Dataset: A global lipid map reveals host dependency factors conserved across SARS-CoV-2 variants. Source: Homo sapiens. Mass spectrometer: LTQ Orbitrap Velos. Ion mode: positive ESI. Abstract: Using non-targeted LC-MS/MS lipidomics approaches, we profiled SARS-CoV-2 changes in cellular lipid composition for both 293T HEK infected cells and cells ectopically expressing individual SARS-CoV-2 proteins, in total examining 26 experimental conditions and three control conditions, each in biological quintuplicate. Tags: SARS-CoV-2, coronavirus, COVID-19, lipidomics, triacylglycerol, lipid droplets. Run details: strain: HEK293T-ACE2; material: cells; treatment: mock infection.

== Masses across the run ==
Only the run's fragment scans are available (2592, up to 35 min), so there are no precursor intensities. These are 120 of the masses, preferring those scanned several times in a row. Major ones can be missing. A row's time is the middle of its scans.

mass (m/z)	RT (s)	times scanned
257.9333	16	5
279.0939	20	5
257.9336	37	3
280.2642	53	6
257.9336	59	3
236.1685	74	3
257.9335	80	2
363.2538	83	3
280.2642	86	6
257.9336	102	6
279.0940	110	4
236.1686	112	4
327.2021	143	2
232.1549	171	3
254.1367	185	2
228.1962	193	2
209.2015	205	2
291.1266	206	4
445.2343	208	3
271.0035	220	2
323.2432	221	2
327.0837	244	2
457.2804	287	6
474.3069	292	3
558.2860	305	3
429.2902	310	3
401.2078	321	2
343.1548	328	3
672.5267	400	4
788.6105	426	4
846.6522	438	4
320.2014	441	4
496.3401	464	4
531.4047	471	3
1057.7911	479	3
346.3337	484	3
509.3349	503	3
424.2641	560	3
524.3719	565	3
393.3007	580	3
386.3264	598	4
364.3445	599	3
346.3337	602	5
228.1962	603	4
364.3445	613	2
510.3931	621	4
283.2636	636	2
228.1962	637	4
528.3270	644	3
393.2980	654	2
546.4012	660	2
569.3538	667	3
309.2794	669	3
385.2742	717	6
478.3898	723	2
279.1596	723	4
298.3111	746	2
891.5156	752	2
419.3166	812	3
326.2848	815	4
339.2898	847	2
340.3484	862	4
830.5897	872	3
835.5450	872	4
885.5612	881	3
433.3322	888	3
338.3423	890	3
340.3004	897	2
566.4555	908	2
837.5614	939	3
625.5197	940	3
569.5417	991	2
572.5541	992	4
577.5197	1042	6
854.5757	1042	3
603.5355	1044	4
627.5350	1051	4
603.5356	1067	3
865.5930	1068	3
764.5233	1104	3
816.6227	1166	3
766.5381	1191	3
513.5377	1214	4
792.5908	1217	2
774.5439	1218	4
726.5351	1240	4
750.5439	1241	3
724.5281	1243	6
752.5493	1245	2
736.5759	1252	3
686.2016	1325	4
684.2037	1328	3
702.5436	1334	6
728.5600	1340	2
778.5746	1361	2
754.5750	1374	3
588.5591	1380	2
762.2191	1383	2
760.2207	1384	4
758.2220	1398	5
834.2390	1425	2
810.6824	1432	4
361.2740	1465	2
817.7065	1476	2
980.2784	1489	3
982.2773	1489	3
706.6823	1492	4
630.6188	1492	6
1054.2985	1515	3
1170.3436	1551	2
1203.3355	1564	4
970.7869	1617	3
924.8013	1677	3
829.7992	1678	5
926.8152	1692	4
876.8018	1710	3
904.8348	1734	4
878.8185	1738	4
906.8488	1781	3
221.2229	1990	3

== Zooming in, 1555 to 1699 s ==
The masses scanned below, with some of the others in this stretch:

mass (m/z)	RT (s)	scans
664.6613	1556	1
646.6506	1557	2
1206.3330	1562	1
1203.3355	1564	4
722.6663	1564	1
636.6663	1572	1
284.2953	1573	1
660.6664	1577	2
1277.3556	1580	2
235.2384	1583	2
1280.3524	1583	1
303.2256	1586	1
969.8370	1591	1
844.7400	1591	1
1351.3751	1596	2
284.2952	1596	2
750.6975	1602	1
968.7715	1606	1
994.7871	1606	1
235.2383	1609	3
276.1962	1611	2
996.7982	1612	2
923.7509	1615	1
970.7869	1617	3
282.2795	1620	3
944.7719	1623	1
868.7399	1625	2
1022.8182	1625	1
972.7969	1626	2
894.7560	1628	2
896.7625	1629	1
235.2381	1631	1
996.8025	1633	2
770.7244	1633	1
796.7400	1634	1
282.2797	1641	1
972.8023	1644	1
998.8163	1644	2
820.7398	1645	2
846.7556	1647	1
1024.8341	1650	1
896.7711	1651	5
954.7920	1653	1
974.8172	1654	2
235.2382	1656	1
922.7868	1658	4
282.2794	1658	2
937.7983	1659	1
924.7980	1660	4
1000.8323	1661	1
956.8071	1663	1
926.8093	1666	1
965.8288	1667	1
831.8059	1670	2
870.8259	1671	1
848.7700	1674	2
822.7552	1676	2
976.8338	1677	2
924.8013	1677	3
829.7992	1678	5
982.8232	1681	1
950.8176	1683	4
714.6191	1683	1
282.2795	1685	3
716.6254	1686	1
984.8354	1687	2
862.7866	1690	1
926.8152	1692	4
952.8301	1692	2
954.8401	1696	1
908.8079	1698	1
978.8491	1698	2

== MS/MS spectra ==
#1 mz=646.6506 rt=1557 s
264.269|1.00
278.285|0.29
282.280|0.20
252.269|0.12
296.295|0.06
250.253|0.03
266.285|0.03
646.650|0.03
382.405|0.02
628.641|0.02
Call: Composition C43H84NO2+; not identified further.
Fragment ions:
- 252.269: C17H34N+
- 264.269: C18H34N+
- 278.285: C19H36N+
- 282.280: C18H36NO+
- 296.295: C19H38NO+
- 646.650: precursor

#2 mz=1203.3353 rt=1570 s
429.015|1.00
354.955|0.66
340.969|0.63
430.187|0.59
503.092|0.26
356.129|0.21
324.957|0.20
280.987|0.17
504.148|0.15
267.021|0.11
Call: Likely siloxane background ion. This scan alone may not settle the call.

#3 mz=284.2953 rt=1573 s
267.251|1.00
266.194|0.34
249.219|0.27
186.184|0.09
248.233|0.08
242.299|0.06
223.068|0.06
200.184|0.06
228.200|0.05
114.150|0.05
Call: Composition C18H38NO+; not identified further. Some main peaks are unassigned, so the spectrum may be mixed.

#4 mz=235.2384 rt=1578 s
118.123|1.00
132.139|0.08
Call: Tentative composition C12H31N2O2+.
Fragment ions:
- 118.123: C6H16NO+
- 132.139: C7H18NO+

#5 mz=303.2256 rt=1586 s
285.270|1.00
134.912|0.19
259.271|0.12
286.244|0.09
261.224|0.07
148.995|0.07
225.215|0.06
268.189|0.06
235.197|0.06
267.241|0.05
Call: Tentative composition C13H32N2NaO4+. Another ion of the same compound would help confirm this. Some main peaks are unassigned, so the spectrum may be mixed.

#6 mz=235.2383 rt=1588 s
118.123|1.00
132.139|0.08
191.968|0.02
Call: Tentative composition C12H31N2O2+.
Fragment ions:
- 118.123: C6H16NO+
- 132.139: C7H18NO+

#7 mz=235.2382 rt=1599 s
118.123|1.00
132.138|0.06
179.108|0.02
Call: Composition C12H31N2O2+; not identified further.
Fragment ions:
- 118.123: C6H16NO+
- 132.138: C7H18NO+

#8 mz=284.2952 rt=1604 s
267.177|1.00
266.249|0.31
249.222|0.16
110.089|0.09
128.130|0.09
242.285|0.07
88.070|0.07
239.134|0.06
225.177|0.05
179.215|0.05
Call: Tentative composition C18H38NO+. Some main peaks are unassigned, so the spectrum may be mixed.

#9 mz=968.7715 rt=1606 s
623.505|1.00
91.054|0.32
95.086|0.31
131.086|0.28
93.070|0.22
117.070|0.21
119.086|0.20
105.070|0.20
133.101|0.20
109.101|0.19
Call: Lipid: TG 60:12 (C63H98O6, [M+NH4]+). Only the total of carbons and double bonds is known.
Fragment ions:
- 91.054: C7H7+
- 93.070: C7H9+
- 95.086: C7H11+
- 105.070: C8H9+
- 109.101: C8H13+
- 117.070: C9H9+
- 119.086: C9H11+
- 131.086: C10H11+
- 133.101: C10H13+
- 623.505: C41H67O4+

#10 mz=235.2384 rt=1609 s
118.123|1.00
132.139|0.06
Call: Tentative composition C12H31N2O2+.
Fragment ions:
- 118.123: C6H16NO+
- 132.139: C7H18NO+

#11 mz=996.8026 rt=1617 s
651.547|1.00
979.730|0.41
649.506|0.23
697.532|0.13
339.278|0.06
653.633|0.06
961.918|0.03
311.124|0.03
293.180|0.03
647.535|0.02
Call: Tentative composition C65H106NO6+.

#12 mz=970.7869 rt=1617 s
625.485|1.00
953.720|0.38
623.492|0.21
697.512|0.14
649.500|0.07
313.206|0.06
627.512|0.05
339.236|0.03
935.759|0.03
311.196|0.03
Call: Tentative composition C63H104NO6+.
Fragment ions:
- 623.492: C40H65NO4+•
- 625.485: C40H65O5+

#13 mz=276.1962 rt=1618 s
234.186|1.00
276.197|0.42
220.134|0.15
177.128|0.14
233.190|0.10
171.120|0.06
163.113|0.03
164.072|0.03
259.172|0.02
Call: Composition C17H26NO2+; not identified further.
Fragment ions:
- 177.128: C12H17O+ loss of C5H9NO
- 220.134: C13H18NO2+ loss of C4H8
- 233.190: C16H25O+ loss of HNCO
- 234.186: C15H24NO+ loss of C2H2O
- 276.197: precursor

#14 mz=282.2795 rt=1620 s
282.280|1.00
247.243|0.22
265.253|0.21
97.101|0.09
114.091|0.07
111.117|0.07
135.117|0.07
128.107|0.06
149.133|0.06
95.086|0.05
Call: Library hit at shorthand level: FA 18:1 amide | C18H35NO | [M+H]+.
Fragment ions:
- 95.086: C7H11+
- 97.101: C7H13+
- 111.117: C8H15+
- 114.091: C6H12NO+
- 128.107: C7H14NO+
- 135.117: C10H15+
- 149.133: C11H17+
- 247.243: C18H31+ loss of H2O + NH3
- 265.253: C18H33O+ loss of NH3
- 282.280: precursor

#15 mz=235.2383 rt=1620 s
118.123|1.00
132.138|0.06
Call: Tentative composition C12H31N2O2+.
Fragment ions:
- 118.123: C6H16NO+
- 132.138: C7H18NO+

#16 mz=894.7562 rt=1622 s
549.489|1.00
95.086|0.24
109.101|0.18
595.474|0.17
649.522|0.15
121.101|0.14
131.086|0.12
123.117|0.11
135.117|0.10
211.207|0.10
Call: Level 3: TG 54:7 | C57H96O6 | [M+NH4]+. Only the total of carbons and double bonds is known.
Fragment ions:
- 95.086: C7H11+
- 109.101: C8H13+
- 121.101: C9H13+
- 123.117: C9H15+
- 131.086: C10H11+
- 135.117: C10H15+
- 211.207: C14H27O+
- 549.489: C35H65O4+
- 595.474: C39H63O4+
- 649.522: C43H69O4+

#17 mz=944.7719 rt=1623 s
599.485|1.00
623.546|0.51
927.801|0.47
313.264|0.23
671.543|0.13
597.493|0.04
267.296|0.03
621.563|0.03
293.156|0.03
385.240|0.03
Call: Composition C61H102NO6+; not identified further.
Fragment ions:
- 599.485: C42H63O2+
- 623.546: C45H69N+•
- 671.543: C46H71O3+

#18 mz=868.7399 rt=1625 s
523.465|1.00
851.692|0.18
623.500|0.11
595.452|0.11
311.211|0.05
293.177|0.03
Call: Composition C55H98NO6+; not identified further.

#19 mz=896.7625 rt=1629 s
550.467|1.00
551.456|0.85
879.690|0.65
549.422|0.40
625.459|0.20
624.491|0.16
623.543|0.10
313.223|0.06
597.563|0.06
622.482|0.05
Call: Tentative composition C57H100NO6+. The selected precursor is its M+2 isotope peak.

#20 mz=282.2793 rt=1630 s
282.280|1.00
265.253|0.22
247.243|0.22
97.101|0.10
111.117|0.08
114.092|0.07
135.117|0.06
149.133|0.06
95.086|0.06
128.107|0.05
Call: FA 18:1 amide, C18H35NO, [M+H]+ (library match). Double-bond position and branching are not determined.
Fragment ions:
- 95.086: C7H11+
- 97.101: C7H13+
- 111.117: C8H15+
- 114.092: C6H12NO+
- 128.107: C7H14NO+
- 135.117: C10H15+
- 149.133: C11H17+
- 247.243: C18H31+ loss of H2O + NH3
- 265.253: C18H33O+ loss of NH3
- 282.280: precursor

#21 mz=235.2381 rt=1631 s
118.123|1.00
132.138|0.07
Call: Tentative composition C12H31N2O2+.
Fragment ions:
- 118.123: C6H16NO+
- 132.138: C7H18NO+

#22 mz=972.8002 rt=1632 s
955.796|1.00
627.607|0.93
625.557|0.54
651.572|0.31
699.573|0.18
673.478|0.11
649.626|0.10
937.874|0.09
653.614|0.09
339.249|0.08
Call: Composition C63H106NO6+; not identified further. This scan alone may not settle the call.
Fragment ions:
- 625.557: C42H73O3+
- 627.607: C43H79O2+
- 651.572: C44H75O3+
- 699.573: C48H75O3+

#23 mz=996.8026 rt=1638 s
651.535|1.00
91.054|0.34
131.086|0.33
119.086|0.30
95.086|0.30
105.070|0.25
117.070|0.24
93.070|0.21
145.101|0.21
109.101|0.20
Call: Lipid: TG 62:12 (C65H102O6, [M+NH4]+). Only the total of carbons and double bonds is known.
Fragment ions:
- 91.054: C7H7+
- 93.070: C7H9+
- 95.086: C7H11+
- 105.070: C8H9+
- 109.101: C8H13+
- 117.070: C9H9+
- 119.086: C9H11+
- 131.086: C10H11+
- 145.101: C11H13+
- 651.535: C43H71O4+

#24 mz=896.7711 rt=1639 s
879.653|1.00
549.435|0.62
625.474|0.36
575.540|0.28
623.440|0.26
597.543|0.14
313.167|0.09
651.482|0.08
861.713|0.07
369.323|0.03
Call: Composition C57H102NO6+; not identified further.

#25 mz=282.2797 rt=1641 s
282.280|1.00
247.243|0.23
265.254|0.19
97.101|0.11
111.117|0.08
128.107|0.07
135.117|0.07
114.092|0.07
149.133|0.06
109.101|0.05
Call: C18H35NO, seen as [M+H]+: FA 18:1 amide.
Fragment ions:
- 97.101: C7H13+
- 109.101: C8H13+
- 111.117: C8H15+
- 114.092: C6H12NO+
- 128.107: C7H14NO+
- 135.117: C10H15+
- 149.133: C11H17+
- 247.243: C18H31+ loss of H2O + NH3
- 265.254: C18H33O+ loss of NH3
- 282.280: precursor

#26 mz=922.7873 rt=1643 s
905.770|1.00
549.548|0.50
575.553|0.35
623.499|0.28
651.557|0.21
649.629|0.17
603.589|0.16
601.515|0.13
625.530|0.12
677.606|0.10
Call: Composition C59H104NO6+; not identified further.

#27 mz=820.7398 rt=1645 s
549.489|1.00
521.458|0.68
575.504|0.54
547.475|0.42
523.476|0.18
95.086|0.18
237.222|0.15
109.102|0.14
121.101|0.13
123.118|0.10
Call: Level 3: TG 48:2 | C51H94O6 | [M+NH4]+.
Fragment ions:
- 95.086: C7H11+
- 109.102: C8H13+
- 121.101: C9H13+
- 123.118: C9H15+
- 237.222: C16H29O+
- 521.458: C33H61O4+
- 547.475: C35H63O4+
- 549.489: C35H65O4+
- 575.504: C37H67O4+

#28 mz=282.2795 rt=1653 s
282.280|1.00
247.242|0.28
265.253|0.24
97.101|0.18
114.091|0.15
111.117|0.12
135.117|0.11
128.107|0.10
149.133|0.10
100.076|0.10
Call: [M+H]+ of FA 18:1 amide, C18H35NO; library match, given at the level the spectrum supports. Double-bond position and branching are not determined.
Fragment ions:
- 97.101: C7H13+
- 100.076: C5H10NO+
- 111.117: C8H15+
- 114.091: C6H12NO+
- 128.107: C7H14NO+
- 135.117: C10H15+
- 149.133: C11H17+
- 247.242: C18H31+ loss of H2O + NH3
- 265.253: C18H33O+ loss of NH3
- 282.280: precursor

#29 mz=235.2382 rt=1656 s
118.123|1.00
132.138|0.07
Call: Composition C12H31N2O2+; not identified further.
Fragment ions:
- 118.123: C6H16NO+
- 132.138: C7H18NO+

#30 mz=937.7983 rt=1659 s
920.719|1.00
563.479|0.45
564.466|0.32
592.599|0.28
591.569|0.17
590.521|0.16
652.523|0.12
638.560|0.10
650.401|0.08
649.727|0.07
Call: Tentative composition C59H105N2O6+. Another ion of the same compound would help confirm this.

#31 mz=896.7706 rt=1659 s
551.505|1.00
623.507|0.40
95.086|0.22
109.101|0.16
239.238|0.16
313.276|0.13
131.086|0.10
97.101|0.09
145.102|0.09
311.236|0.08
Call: [M+NH4]+ of TG 54:6, C57H98O6 (rule-based lipid annotation).
Fragment ions:
- 95.086: C7H11+
- 97.101: C7H13+
- 109.101: C8H13+
- 131.086: C10H11+
- 145.102: C11H13+
- 239.238: C16H31O+
- 313.276: C22H35N+•
- 551.505: C35H67O4+
- 623.507: C41H67O4+

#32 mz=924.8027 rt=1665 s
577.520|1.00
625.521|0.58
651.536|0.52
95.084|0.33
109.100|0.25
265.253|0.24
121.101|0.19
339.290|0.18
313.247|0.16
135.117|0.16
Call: triacylglycerol; TG 56:6; C59H102O6; [M+NH4]+. Sum composition; the individual chains are not resolved.
Fragment ions:
- 121.101: C9H13+
- 135.117: C10H15+
- 265.253: C18H33O+
- 339.290: C21H39O3+
- 577.520: C37H69O4+
- 625.521: C41H69O4+
- 651.536: C43H71O4+

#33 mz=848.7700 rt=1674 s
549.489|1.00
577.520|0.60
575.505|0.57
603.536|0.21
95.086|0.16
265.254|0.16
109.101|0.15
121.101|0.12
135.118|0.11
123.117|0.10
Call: Lipid: TG 50:2 (C53H98O6, [M+NH4]+).
Fragment ions:
- 95.086: C7H11+
- 109.101: C8H13+
- 121.101: C9H13+
- 123.117: C9H15+
- 135.118: C10H15+
- 549.489: C35H65O4+
- 575.505: C37H67O4+
- 577.520: C37H69O4+
- 603.536: C39H71O4+

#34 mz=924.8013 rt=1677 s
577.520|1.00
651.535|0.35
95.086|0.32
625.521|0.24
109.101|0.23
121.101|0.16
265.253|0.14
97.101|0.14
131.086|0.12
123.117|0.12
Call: Level 3: TG 56:6 | C59H102O6 | [M+NH4]+.
Fragment ions:
- 95.086: C7H11+
- 97.101: C7H13+
- 109.101: C8H13+
- 121.101: C9H13+
- 123.117: C9H15+
- 131.086: C10H11+
- 265.253: C18H33O+
- 577.520: C37H69O4+
- 625.521: C41H69O4+
- 651.535: C43H71O4+

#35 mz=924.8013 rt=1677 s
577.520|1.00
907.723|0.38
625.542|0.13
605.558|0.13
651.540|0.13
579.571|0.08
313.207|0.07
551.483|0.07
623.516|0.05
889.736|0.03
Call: Likely formula C59H102O6 ([M+NH4]+, ion C59H106NO6+).
Fragment ions:
- 551.483: C38H63O2+
- 577.520: C37H69O4+
- 579.571: C38H75O3+
- 625.542: C38H73O6+

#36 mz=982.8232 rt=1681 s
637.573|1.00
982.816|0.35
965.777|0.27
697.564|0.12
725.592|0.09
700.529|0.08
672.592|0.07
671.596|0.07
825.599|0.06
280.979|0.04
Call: Tentative composition C65H108NO5+.
Fragment ions:
- 637.573: C47H73+
- 672.592: C43H78NO4+
- 697.564: C44H75NO5+•
- 700.529: C46H70NO4+
- 982.816: precursor

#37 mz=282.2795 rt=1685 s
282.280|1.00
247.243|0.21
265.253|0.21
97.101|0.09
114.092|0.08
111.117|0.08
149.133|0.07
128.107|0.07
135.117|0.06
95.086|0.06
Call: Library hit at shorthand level: FA 18:1 amide | C18H35NO | [M+H]+. Double-bond position and branching are not determined.
Fragment ions:
- 95.086: C7H11+
- 97.101: C7H13+
- 111.117: C8H15+
- 114.092: C6H12NO+
- 128.107: C7H14NO+
- 135.117: C10H15+
- 149.133: C11H17+
- 247.243: C18H31+ loss of H2O + NH3
- 265.253: C18H33O+ loss of NH3
- 282.280: precursor

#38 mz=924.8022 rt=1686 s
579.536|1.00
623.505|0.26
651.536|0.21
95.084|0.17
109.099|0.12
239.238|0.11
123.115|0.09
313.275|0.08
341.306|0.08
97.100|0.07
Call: Level 3: TG 56:6 | C59H102O6 | [M+NH4]+. Only the total of carbons and double bonds is known.
Fragment ions:
- 239.238: C16H31O+
- 313.275: C19H37O3+
- 341.306: C21H41O3+
- 579.536: C37H71O4+
- 623.505: C41H67O4+
- 651.536: C43H71O4+

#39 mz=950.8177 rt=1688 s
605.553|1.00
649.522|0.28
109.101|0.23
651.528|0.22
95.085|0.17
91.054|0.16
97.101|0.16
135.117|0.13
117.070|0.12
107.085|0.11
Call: Likely formula C61H104O6 ([M+NH4]+, ion C61H108NO6+). Likely class: Glycerolipids.
Fragment ions:
- 91.054: C7H7+
- 95.085: C7H11+
- 97.101: C7H13+
- 107.085: C8H11+
- 109.101: C8H13+
- 117.070: C9H9+
- 135.117: C10H15+
- 605.553: C39H73O4+
- 649.522: C43H69O4+

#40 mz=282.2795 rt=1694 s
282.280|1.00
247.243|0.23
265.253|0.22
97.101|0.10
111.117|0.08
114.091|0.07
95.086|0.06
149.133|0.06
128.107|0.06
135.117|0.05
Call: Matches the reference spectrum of FA 18:1 amide: C18H35NO, ion [M+H]+.
Fragment ions:
- 95.086: C7H11+
- 97.101: C7H13+
- 111.117: C8H15+
- 114.091: C6H12NO+
- 128.107: C7H14NO+
- 135.117: C10H15+
- 149.133: C11H17+
- 247.243: C18H31+ loss of H2O + NH3
- 265.253: C18H33O+ loss of NH3
- 282.280: precursor

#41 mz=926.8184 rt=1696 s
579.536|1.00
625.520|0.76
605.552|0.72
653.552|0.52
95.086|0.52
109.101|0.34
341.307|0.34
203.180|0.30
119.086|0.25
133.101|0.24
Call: Level 3: TG 56:5 | C59H104O6 | [M+NH4]+. Only the total of carbons and double bonds is known.
Fragment ions:
- 95.086: C7H11+
- 109.101: C8H13+
- 119.086: C9H11+
- 133.101: C10H13+
- 203.180: C15H23+
- 341.307: C21H41O3+
- 579.536: C37H71O4+
- 605.552: C39H73O4+
- 625.520: C41H69O4+
- 653.552: C43H73O4+

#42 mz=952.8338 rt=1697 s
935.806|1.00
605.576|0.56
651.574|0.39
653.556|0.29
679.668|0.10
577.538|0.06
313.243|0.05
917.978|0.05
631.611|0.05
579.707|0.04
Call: Composition C61H110NO6+; not identified further.
Fragment ions:
- 651.574: C44H75O3+
- 935.806: C61H107O6+ loss of NH3

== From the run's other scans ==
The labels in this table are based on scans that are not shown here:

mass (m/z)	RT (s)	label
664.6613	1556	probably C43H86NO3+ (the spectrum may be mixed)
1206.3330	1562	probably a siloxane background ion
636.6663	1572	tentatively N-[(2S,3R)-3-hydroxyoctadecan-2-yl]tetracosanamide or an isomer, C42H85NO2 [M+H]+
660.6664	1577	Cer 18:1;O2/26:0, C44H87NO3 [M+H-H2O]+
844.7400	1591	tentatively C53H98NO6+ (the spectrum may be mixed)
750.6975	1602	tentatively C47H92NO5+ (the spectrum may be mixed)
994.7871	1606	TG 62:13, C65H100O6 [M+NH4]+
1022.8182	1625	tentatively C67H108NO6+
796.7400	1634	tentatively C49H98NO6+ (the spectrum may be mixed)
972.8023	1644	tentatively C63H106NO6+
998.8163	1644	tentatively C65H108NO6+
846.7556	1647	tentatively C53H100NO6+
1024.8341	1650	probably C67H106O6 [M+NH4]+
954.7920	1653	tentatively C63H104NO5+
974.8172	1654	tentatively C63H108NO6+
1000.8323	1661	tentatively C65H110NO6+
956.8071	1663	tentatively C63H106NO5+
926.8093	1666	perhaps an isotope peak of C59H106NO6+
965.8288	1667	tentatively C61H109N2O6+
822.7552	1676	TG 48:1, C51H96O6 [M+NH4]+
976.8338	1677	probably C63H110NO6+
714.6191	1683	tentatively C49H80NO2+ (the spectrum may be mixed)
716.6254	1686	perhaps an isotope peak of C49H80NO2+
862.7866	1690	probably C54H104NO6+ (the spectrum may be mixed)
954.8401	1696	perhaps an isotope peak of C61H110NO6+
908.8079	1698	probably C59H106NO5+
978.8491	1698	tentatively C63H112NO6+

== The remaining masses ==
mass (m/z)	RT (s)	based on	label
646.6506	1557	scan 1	C43H84NO2+
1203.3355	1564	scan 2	probably a siloxane background ion
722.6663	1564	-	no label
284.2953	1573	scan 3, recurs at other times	probably C18H38NO+ (the spectrum may be mixed) (perhaps background, or a peak's tail)
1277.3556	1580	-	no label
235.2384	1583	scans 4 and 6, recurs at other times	tentatively C12H31N2O2+ (perhaps background, or a peak's tail)
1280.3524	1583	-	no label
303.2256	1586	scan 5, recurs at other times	tentatively C13H32N2NaO4+ (the spectrum may be mixed) (perhaps background, or a peak's tail)
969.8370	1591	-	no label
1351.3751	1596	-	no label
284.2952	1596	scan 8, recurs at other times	tentatively C18H38NO+ (the spectrum may be mixed) (perhaps background, or a peak's tail)
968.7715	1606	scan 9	TG 60:12, C63H98O6 [M+NH4]+
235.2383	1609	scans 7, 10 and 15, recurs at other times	C12H31N2O2+ (perhaps background, or a peak's tail)
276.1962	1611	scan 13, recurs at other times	C17H26NO2+ (perhaps background, or a peak's tail)
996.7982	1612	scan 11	tentatively C65H106NO6+
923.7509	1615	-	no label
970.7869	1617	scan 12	tentatively C63H104NO6+
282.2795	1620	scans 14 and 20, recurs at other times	putatively FA 18:1 amide, C18H35NO [M+H]+, usually a lab contaminant (perhaps background, or a peak's tail)
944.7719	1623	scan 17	C61H102NO6+
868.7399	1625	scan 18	probably C55H98NO6+
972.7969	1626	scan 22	probably C63H106NO6+
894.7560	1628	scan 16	TG 54:7, C57H96O6 [M+NH4]+
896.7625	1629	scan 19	perhaps an isotope peak of C57H100NO6+
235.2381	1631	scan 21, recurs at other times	tentatively C12H31N2O2+ (perhaps background, or a peak's tail)
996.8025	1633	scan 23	TG 62:12, C65H102O6 [M+NH4]+
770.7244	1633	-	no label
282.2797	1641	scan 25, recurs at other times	putatively FA 18:1 amide, C18H35NO [M+H]+, usually a lab contaminant (perhaps background, or a peak's tail)
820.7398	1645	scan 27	TG 48:2, C51H94O6 [M+NH4]+
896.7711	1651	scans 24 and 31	TG 54:6, C57H98O6 [M+NH4]+
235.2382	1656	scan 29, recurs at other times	C12H31N2O2+ (perhaps background, or a peak's tail)
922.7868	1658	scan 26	probably C59H104NO6+
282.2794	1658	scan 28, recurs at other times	putatively FA 18:1 amide, C18H35NO [M+H]+, usually a lab contaminant (perhaps background, or a peak's tail)
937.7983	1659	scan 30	tentatively C59H105N2O6+
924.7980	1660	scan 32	TG 56:6, C59H102O6 [M+NH4]+
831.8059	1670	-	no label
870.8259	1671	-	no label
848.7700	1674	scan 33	TG 50:2, C53H98O6 [M+NH4]+
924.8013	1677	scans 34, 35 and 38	TG 56:6, C59H102O6 [M+NH4]+
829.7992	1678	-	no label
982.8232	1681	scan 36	tentatively C65H108NO5+
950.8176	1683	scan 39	probably C61H104O6 [M+NH4]+
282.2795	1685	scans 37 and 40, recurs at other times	putatively FA 18:1 amide, C18H35NO [M+H]+, usually a lab contaminant (perhaps background, or a peak's tail)
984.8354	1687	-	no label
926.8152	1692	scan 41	TG 56:5, C59H104O6 [M+NH4]+
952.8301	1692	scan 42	C61H110NO6+